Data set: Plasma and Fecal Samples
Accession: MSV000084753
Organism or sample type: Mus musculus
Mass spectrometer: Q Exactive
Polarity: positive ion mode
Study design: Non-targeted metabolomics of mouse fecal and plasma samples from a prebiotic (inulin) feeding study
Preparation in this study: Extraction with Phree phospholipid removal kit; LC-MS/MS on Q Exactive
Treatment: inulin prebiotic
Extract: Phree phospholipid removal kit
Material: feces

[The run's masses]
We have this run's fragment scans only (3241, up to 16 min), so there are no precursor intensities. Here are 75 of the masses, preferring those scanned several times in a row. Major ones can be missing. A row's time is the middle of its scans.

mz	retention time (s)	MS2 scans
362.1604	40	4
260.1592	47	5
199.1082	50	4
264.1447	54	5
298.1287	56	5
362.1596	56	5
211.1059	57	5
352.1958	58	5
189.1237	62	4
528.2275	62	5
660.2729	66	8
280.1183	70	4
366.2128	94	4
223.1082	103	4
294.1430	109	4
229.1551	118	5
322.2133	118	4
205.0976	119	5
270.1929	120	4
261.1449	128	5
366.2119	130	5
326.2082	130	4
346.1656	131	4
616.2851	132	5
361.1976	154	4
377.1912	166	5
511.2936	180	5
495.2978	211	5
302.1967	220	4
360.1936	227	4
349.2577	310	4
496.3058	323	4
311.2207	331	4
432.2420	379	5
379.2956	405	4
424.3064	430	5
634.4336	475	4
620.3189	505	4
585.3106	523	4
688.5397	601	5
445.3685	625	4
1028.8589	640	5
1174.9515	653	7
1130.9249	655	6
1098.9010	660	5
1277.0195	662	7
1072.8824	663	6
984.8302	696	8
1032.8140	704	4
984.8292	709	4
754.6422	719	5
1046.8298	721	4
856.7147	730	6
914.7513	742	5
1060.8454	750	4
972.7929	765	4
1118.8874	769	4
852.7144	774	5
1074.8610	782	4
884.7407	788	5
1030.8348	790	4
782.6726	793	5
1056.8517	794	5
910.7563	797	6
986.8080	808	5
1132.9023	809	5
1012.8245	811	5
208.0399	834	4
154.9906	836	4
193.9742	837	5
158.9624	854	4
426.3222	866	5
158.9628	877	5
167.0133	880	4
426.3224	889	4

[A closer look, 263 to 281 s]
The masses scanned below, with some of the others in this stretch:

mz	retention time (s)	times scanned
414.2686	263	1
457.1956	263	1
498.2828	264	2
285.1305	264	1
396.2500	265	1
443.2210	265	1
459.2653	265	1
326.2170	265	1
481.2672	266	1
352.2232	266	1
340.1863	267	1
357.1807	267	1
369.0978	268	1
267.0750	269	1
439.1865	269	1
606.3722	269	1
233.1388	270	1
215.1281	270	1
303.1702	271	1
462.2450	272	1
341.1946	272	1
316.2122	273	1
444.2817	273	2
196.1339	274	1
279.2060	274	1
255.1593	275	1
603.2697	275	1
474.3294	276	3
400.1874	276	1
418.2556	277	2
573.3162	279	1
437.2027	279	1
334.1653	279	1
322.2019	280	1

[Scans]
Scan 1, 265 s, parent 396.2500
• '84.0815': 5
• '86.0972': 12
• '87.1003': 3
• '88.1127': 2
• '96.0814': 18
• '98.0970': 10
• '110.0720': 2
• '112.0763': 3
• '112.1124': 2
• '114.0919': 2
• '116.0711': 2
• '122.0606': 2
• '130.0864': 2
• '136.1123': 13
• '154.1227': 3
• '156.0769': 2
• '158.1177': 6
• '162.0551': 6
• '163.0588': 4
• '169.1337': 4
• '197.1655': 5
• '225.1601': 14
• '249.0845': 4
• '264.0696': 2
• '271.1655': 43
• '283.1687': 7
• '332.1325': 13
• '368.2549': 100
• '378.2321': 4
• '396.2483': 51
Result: Ranked ion formulas (unconfirmed): C20H34N3O5+ 0.47. Neutral losses: CO to 368.2549. Fragments with one fitting formula: 136.1123 C9H14N+, 98.0970 C6H12N+, 96.0814 C6H10N+, 86.0972 C5H12N+.

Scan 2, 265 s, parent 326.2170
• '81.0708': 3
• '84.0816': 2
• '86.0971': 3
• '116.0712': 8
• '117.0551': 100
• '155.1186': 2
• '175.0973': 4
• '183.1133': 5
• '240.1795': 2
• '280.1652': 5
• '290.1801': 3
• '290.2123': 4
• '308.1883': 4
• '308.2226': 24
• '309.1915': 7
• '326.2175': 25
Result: Ranked ion formulas (unconfirmed): C14H32NO7+ 0.65. Assuming C14H32NO7+: assigned ions: 309.1915 C14H29O7+, 117.0551 C5H9O3+.

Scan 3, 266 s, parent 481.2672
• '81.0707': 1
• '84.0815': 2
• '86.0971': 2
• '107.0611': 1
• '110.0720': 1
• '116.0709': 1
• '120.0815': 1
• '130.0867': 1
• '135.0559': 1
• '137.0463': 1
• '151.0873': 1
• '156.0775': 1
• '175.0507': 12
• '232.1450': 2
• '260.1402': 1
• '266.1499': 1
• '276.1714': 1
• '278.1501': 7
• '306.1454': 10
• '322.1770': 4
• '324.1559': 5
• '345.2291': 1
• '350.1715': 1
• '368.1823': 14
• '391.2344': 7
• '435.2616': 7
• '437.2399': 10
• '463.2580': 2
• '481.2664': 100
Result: Ranked ion formulas (unconfirmed): C23H37N4O7+ 0.30; C26H38N2NaO5+ 0.10. Neutral losses: H2O to 463.2580, CH2O2 to 435.2616. Fragments with one fitting formula: 151.0873 C8H11N2O+, 116.0709 C5H10NO2+, 107.0611 C6H7N2+, 86.0971 C5H12N+, 84.0815 C5H10N+, 81.0707 C6H9+.

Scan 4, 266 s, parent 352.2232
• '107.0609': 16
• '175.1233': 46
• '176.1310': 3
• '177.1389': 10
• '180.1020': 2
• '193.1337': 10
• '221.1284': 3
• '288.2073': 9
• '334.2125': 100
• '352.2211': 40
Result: Ion C18H30N3O4+, likely [M+H]+ of C18H29N3O4; structure open. Confidence 0.90. Likely class: Carboxylic acids and derivatives.
Peak formulas, by exact mass: 352.2211 = precursor | 334.2125 = C18H28N3O3+ loss of H2O | 288.2073 = C17H26N3O+ loss of CH2O2 + H2O | 193.1337 = C11H17N2O+ loss of C7H13NO3 | 177.1389 = C11H17N2+ loss of C7H13NO4 | 175.1233 = C11H15N2+ loss of C7H15NO4 | 107.0609 = C6H7N2+

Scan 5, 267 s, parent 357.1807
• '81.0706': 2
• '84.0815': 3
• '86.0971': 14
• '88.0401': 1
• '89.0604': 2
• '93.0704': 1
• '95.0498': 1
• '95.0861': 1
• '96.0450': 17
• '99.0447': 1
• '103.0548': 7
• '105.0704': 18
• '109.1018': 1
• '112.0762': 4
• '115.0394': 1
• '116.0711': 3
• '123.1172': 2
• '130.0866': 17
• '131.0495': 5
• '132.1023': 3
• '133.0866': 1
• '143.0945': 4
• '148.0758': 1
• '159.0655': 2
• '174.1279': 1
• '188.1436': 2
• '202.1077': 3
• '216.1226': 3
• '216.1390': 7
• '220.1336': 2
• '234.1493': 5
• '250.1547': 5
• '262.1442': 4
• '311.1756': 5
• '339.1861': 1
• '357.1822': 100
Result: Best formula C20H24N2O4 as [M+H]+; not identified further.
Peak formulas, by exact mass: 357.1822 = precursor | 311.1756 = C19H23N2O2+ loss of CH2O2 | 262.1442 = C15H20NO3+ loss of C5H5NO | 234.1493 = C14H20NO2+ loss of C6H5NO2 | 220.1336 = C13H18NO2+ loss of C7H7NO2 | 216.1390 = C14H18NO+ loss of C6H7NO3 | 216.1226 = C10H18NO4+ loss of C10H7N | 202.1077 = C9H16NO4+ loss of C11H9N | 188.1436 = C13H18N+ loss of C7H7NO4 | 174.1279 = C12H16N+ loss of C8H9NO4 | 159.0655 = C7H11O4+ loss of C13H14N2 | 148.0758 = C9H10NO+ | 132.1023 = C6H14NO2+ | 131.0495 = C9H7O+ | 130.0866 = C6H12NO2+ | 123.1172 = C9H15+ | 116.0711 = C5H10NO2+ | 115.0394 = C5H7O3+ | 112.0762 = C6H10NO+ | 109.1018 = C8H13+ | 105.0704 = C8H9+ | 103.0548 = C8H7+ | 99.0447 = C5H7O2+ | 96.0450 = C5H6NO+ | 95.0861 = C7H11+ | 95.0498 = C6H7O+ | 93.0704 = C7H9+ | 88.0401 = C3H6NO2+ | 86.0971 = C5H12N+ | 84.0815 = C5H10N+ | 81.0706 = C6H9+

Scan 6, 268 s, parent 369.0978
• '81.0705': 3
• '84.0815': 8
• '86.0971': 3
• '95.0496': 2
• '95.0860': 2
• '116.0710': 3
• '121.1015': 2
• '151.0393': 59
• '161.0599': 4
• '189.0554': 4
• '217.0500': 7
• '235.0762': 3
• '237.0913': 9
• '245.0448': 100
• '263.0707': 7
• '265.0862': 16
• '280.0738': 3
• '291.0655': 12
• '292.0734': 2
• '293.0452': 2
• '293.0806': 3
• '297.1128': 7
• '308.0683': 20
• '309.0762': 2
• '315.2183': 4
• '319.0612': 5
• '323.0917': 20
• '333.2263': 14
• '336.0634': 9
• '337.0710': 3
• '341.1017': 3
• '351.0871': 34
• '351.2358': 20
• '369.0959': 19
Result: Ion formula C20H17O7+; adduct and structure open. Confidence 1.00.
Peak formulas, by exact mass: 369.0959 = precursor | 351.0871 = C20H15O6+ loss of H2O | 323.0917 = C19H15O5+ loss of CH2O2 | 319.0612 = C19H11O5+ | 308.0683 = C18H12O5+• | 297.1128 = C18H17O4+ loss of C2O3 | 291.0655 = C18H11O4+ loss of C2H6O3 | 265.0862 = C17H13O3+ loss of C3H4O4 | 263.0707 = C17H11O3+ loss of C3H6O4 | 245.0448 = C13H9O5+ loss of C7H8O2 | 237.0913 = C16H13O2+ loss of C4H4O5 | 217.0500 = C12H9O4+ loss of C8H8O3 | 189.0554 = C11H9O3+ loss of C9H8O4 | 151.0393 = C8H7O3+

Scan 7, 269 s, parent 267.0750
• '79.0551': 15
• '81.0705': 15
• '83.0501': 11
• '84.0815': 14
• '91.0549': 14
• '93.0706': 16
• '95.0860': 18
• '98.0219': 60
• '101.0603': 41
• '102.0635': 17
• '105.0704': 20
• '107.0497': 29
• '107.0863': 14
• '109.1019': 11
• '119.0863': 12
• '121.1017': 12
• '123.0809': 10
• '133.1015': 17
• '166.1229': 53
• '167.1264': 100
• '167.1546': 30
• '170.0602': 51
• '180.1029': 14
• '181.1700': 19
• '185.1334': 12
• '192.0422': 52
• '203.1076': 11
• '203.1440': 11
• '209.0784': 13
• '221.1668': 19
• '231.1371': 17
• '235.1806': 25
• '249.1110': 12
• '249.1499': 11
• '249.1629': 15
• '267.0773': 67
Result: Ion formula C13H12N2NaO3+; adduct and structure open. This scan alone may not settle the call.

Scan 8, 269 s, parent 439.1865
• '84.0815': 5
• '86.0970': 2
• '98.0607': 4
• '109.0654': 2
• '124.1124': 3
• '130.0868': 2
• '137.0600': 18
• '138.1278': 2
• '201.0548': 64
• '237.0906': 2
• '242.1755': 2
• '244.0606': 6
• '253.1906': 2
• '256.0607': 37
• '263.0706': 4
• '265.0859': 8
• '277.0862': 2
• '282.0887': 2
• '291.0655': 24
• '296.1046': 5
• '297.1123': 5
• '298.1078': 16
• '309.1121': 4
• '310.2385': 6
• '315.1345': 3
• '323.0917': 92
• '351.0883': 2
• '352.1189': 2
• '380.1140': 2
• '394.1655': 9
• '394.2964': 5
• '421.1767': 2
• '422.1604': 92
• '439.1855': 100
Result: Ion formula C24H27N2O6+; adduct and structure open. Confidence 0.97.
Peak formulas, by exact mass: 439.1855 = precursor | 422.1604 = C24H24NO6+ loss of NH3 | 394.1655 = C23H24NO5+ loss of CH3NO | 323.0917 = C19H15O5+ loss of C5H12N2O | 298.1078 = C17H16NO4+ loss of C7H11NO2 | 297.1123 = C18H17O4+ loss of C6H10N2O2 | 291.0655 = C18H11O4+ loss of C6H16N2O2 | 265.0859 = C17H13O3+ loss of C7H14N2O3 | 263.0706 = C17H11O3+ loss of C7H16N2O3 | 256.0607 = C14H10NO4+ loss of C10H17NO2 | 244.0606 = C13H10NO4+ loss of C11H17NO2 | 201.0548 = C12H9O3+ | 137.0600 = C8H9O2+ | 84.0815 = C5H10N+

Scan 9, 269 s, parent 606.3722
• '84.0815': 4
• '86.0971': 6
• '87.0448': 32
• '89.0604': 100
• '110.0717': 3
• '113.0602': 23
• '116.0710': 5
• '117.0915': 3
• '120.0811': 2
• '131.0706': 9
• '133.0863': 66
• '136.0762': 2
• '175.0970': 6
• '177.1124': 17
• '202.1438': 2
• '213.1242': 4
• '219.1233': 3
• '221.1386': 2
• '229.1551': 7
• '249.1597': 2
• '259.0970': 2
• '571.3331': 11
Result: Ion formula C26H56NO14+; adduct and structure open. Confidence 0.99.
Peak formulas, by exact mass: 571.3331 = C26H51O13+ loss of H2O + NH3 | 177.1124 = C8H17O4+ | 175.0970 = C8H15O4+ | 133.0863 = C6H13O3+ | 131.0706 = C6H11O3+ | 113.0602 = C6H9O2+ | 89.0604 = C4H9O2+ | 87.0448 = C4H7O2+

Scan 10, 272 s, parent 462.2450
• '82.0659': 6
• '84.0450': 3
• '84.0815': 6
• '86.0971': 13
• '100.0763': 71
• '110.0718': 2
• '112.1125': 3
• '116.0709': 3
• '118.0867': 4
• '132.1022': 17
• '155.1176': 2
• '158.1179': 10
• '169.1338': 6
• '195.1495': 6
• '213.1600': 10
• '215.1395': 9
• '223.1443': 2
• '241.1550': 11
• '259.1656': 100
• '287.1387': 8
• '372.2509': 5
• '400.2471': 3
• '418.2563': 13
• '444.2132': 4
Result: Ranked ion formulas (unconfirmed): C20H36N3O9+ 0.32. Neutral losses: CO2 to 418.2563, C8H13NO5 to 259.1656. Fragments with one fitting formula: 158.1179 C8H16NO2+, 132.1022 C6H14NO2+, 100.0763 C5H10NO+, 86.0971 C5H12N+, 84.0815 C5H10N+, 82.0659 C5H8N+.

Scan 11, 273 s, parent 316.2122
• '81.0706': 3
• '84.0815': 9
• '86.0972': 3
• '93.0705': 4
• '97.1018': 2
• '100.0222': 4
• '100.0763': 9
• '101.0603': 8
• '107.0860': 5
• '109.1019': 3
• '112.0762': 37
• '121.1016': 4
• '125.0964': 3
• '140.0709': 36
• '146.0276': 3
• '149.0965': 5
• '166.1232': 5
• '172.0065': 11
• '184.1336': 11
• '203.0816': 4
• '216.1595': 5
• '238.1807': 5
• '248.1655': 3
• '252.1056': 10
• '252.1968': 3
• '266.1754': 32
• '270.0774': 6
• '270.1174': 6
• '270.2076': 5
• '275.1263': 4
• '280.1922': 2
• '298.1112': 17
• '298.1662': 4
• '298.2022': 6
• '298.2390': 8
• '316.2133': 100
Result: Ion C16H30NO5+, likely [M+H]+ of C16H29NO5; structure open. Confidence 0.82.
Peak formulas, by exact mass: 316.2133 = precursor | 298.2022 = C16H28NO4+ loss of H2O | 280.1922 = C16H26NO3+ loss of 2 H2O | 270.2076 = C15H28NO3+ loss of CH2O2 | 266.1754 = C15H24NO3+ | 252.1968 = C15H26NO2+ loss of CH2O2 + H2O | 248.1655 = C15H22NO2+ | 238.1807 = C14H24NO2+ loss of C2H6O3 | 216.1595 = C11H22NO3+ loss of C5H8O2 | 184.1336 = C10H18NO2+ loss of C6H12O3 | 166.1232 = C10H16NO+ loss of C6H14O4 | 149.0965 = C10H13O+ | 140.0709 = C7H10NO2+ loss of C9H20O3 | 125.0964 = C8H13O+ loss of C8H17NO4 | 121.1016 = C9H13+ loss of C7H17NO5 | 112.0762 = C6H10NO+ | 109.1019 = C8H13+ | 107.0860 = C8H11+ | 101.0603 = C5H9O2+ | 100.0763 = C5H10NO+ | 97.1018 = C7H13+ | 93.0705 = C7H9+ | 86.0972 = C5H12N+ | 84.0815 = C5H10N+ | 81.0706 = C6H9+

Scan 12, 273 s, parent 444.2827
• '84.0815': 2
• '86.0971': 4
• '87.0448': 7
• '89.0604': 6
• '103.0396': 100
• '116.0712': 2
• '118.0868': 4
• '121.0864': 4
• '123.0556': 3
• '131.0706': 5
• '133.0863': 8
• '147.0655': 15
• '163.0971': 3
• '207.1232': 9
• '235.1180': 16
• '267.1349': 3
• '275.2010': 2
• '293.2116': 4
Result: Ion C19H42NO10+, likely [M+NH4]+ of C19H38O10; structure open. Confidence 0.95. Likely class: Carboxylic acids and derivatives.
Peak formulas, by exact mass: 293.2116 = C18H29O3+ | 235.1180 = C10H19O6+ | 207.1232 = C9H19O5+ | 147.0655 = C6H11O4+ | 133.0863 = C6H13O3+ | 131.0706 = C6H11O3+ | 121.0864 = C5H13O3+ | 103.0396 = C4H7O3+ | 89.0604 = C4H9O2+ | 87.0448 = C4H7O2+
Candidates for C19H38O10 [M+NH4]+, with the chance of each: CC(C)(C)OC(=O)COCCOCCOCCOCCOCCOCCOCO (in silico) (4%) | CC(C)OCCOCCOCCOCCOCCOCCOCCOCC(=O)O (4%) | CCOC(=O)COCCOCCOCCOCCOCCOCCOCCOC (3%) | not listed (89%)

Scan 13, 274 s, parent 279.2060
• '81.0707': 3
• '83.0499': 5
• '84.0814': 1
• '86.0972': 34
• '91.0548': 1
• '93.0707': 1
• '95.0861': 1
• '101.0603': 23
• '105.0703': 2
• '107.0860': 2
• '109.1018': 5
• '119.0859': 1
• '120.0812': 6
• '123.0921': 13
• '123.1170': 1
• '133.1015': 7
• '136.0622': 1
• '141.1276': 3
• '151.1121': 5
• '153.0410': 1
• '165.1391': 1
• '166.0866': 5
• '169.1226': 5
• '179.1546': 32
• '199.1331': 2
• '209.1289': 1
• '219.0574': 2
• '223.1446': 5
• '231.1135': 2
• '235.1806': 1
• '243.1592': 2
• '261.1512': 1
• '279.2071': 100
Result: Best ion formula, uncertain: C16H27N2O2+. This scan alone may not settle the call. Confidence 0.56.
Peak formulas, by exact mass: 279.2071 = precursor | 223.1446 = C12H19N2O2+ loss of C4H8 | 179.1546 = C11H19N2+ loss of C5H8O2 | 169.1226 = C10H17O2+ loss of C6H10N2 | 166.0866 = C9H12NO2+ loss of C7H15N | 151.1121 = C10H15O+ loss of C6H12N2O | 141.1276 = C9H17O+ loss of C7H10N2O | 133.1015 = C10H13+ loss of C6H14N2O2 | 123.1170 = C9H15+ loss of C7H12N2O2 | 123.0921 = C7H11N2+ loss of C9H16O2 | 120.0812 = C8H10N+ loss of C8H17NO2 | 109.1018 = C8H13+ loss of C8H14N2O2 | 107.0860 = C8H11+ loss of C8H16N2O2 | 105.0703 = C8H9+ loss of C8H18N2O2 | 101.0603 = C5H9O2+ loss of C11H18N2 | 86.0972 = C5H12N+ loss of C11H15NO2 | 84.0814 = C5H10N+ loss of C11H17NO2 | 83.0499 = C5H7O+ loss of C11H20N2O | 81.0707 = C6H9+ loss of C10H18N2O2

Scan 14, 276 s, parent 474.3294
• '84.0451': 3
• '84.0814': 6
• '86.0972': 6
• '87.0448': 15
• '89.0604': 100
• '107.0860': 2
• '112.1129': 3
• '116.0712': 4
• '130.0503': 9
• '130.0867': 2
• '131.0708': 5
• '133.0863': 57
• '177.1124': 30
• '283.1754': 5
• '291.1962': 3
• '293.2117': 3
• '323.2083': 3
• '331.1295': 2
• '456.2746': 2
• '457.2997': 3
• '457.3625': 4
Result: Ion C21H48NO10+, likely [M+NH4]+ of C21H44O10; structure open. Confidence 0.92.
Peak formulas, by exact mass: 283.1754 = C12H27O7+ loss of C9H21NO3 | 177.1124 = C8H17O4+ | 133.0863 = C6H13O3+ | 131.0708 = C6H11O3+ | 89.0604 = C4H9O2+ | 87.0448 = C4H7O2+
Candidates for C21H44O10 [M+NH4]+, with the chance of each: CCCOCCOCCOCCOCCOCCOCCOCCOCCOCCO (10%) | CC(O)COC(C)COC(C)COCCOCCOCCOCCOCCOCCO (in silico) (8%) | CC(CO)OCC(C)OCC(C)OCCOCCOCCOCCOCCOCCO (in silico) (7%) | CC(C)OCCOCCOCCOCCOCCOCCOCCOCCOCCO (3%) | not listed (72%)

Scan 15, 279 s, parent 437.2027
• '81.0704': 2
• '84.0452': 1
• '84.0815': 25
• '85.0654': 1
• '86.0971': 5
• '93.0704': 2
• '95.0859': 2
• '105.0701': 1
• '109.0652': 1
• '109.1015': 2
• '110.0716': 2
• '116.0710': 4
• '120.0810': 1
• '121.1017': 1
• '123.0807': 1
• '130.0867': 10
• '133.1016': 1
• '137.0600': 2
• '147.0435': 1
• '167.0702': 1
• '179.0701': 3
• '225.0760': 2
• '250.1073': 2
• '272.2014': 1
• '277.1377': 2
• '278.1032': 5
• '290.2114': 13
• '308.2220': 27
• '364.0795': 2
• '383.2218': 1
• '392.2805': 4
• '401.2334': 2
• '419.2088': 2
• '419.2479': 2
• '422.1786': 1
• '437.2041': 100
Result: Best ion formula, uncertain: C23H30N2NaO5+. This ion alone may not settle the call. Confidence 0.74.
Peak formulas, by exact mass: 437.2041 = precursor | 290.2114 = C18H28NO2+ loss of C5H2NNaO3 | 278.1032 = C14H16NO5+ loss of C9H14NNa | 272.2014 = C18H26NO+ loss of C5H4NNaO4 | 250.1073 = C13H16NO4+ loss of C10H14NNaO | 225.0760 = C11H13O5+ | 179.0701 = C10H11O3+ | 167.0702 = C9H11O3+ | 147.0435 = C9H7O2+ | 137.0600 = C8H9O2+ | 133.1016 = C10H13+ | 130.0867 = C6H12NO2+ | 123.0807 = C8H11O+ | 121.1017 = C9H13+ | 120.0810 = C8H10N+ | 116.0710 = C5H10NO2+ | 109.1015 = C8H13+ | 109.0652 = C7H9O+ | 105.0701 = C8H9+ | 95.0859 = C7H11+ | 93.0704 = C7H9+ | 86.0971 = C5H12N+ | 85.0654 = C5H9O+ | 84.0815 = C5H10N+ | 84.0452 = C4H6NO+ | 81.0704 = C6H9+

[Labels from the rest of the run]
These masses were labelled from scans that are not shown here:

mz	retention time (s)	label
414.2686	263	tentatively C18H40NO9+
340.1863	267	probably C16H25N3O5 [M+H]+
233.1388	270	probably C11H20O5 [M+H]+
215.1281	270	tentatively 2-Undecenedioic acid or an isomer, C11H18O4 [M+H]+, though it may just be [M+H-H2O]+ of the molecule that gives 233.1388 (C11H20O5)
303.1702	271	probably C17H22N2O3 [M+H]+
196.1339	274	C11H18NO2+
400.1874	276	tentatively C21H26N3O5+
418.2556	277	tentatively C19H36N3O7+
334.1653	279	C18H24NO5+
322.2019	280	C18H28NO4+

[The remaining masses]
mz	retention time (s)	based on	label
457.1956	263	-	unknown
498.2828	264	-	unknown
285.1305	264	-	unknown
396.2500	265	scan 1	unknown
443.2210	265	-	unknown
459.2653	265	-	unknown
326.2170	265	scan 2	unknown
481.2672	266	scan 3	unknown
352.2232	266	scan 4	probably C18H29N3O4 [M+H]+
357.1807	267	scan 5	probably C20H24N2O4 [M+H]+
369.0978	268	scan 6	C20H17O7+
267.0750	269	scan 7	probably C13H12N2NaO3+
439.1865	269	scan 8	C24H27N2O6+
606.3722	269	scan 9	C26H56NO14+, in a PEG-type series, so probably a contaminant
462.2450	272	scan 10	unknown
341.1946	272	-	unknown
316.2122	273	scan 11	probably C16H29NO5 [M+H]+
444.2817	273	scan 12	probably C19H38O10 [M+NH4]+
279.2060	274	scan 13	tentatively C16H27N2O2+
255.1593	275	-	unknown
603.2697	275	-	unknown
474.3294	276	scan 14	probably C21H44O10 [M+NH4]+
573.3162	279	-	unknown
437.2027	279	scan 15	tentatively C23H30N2NaO5+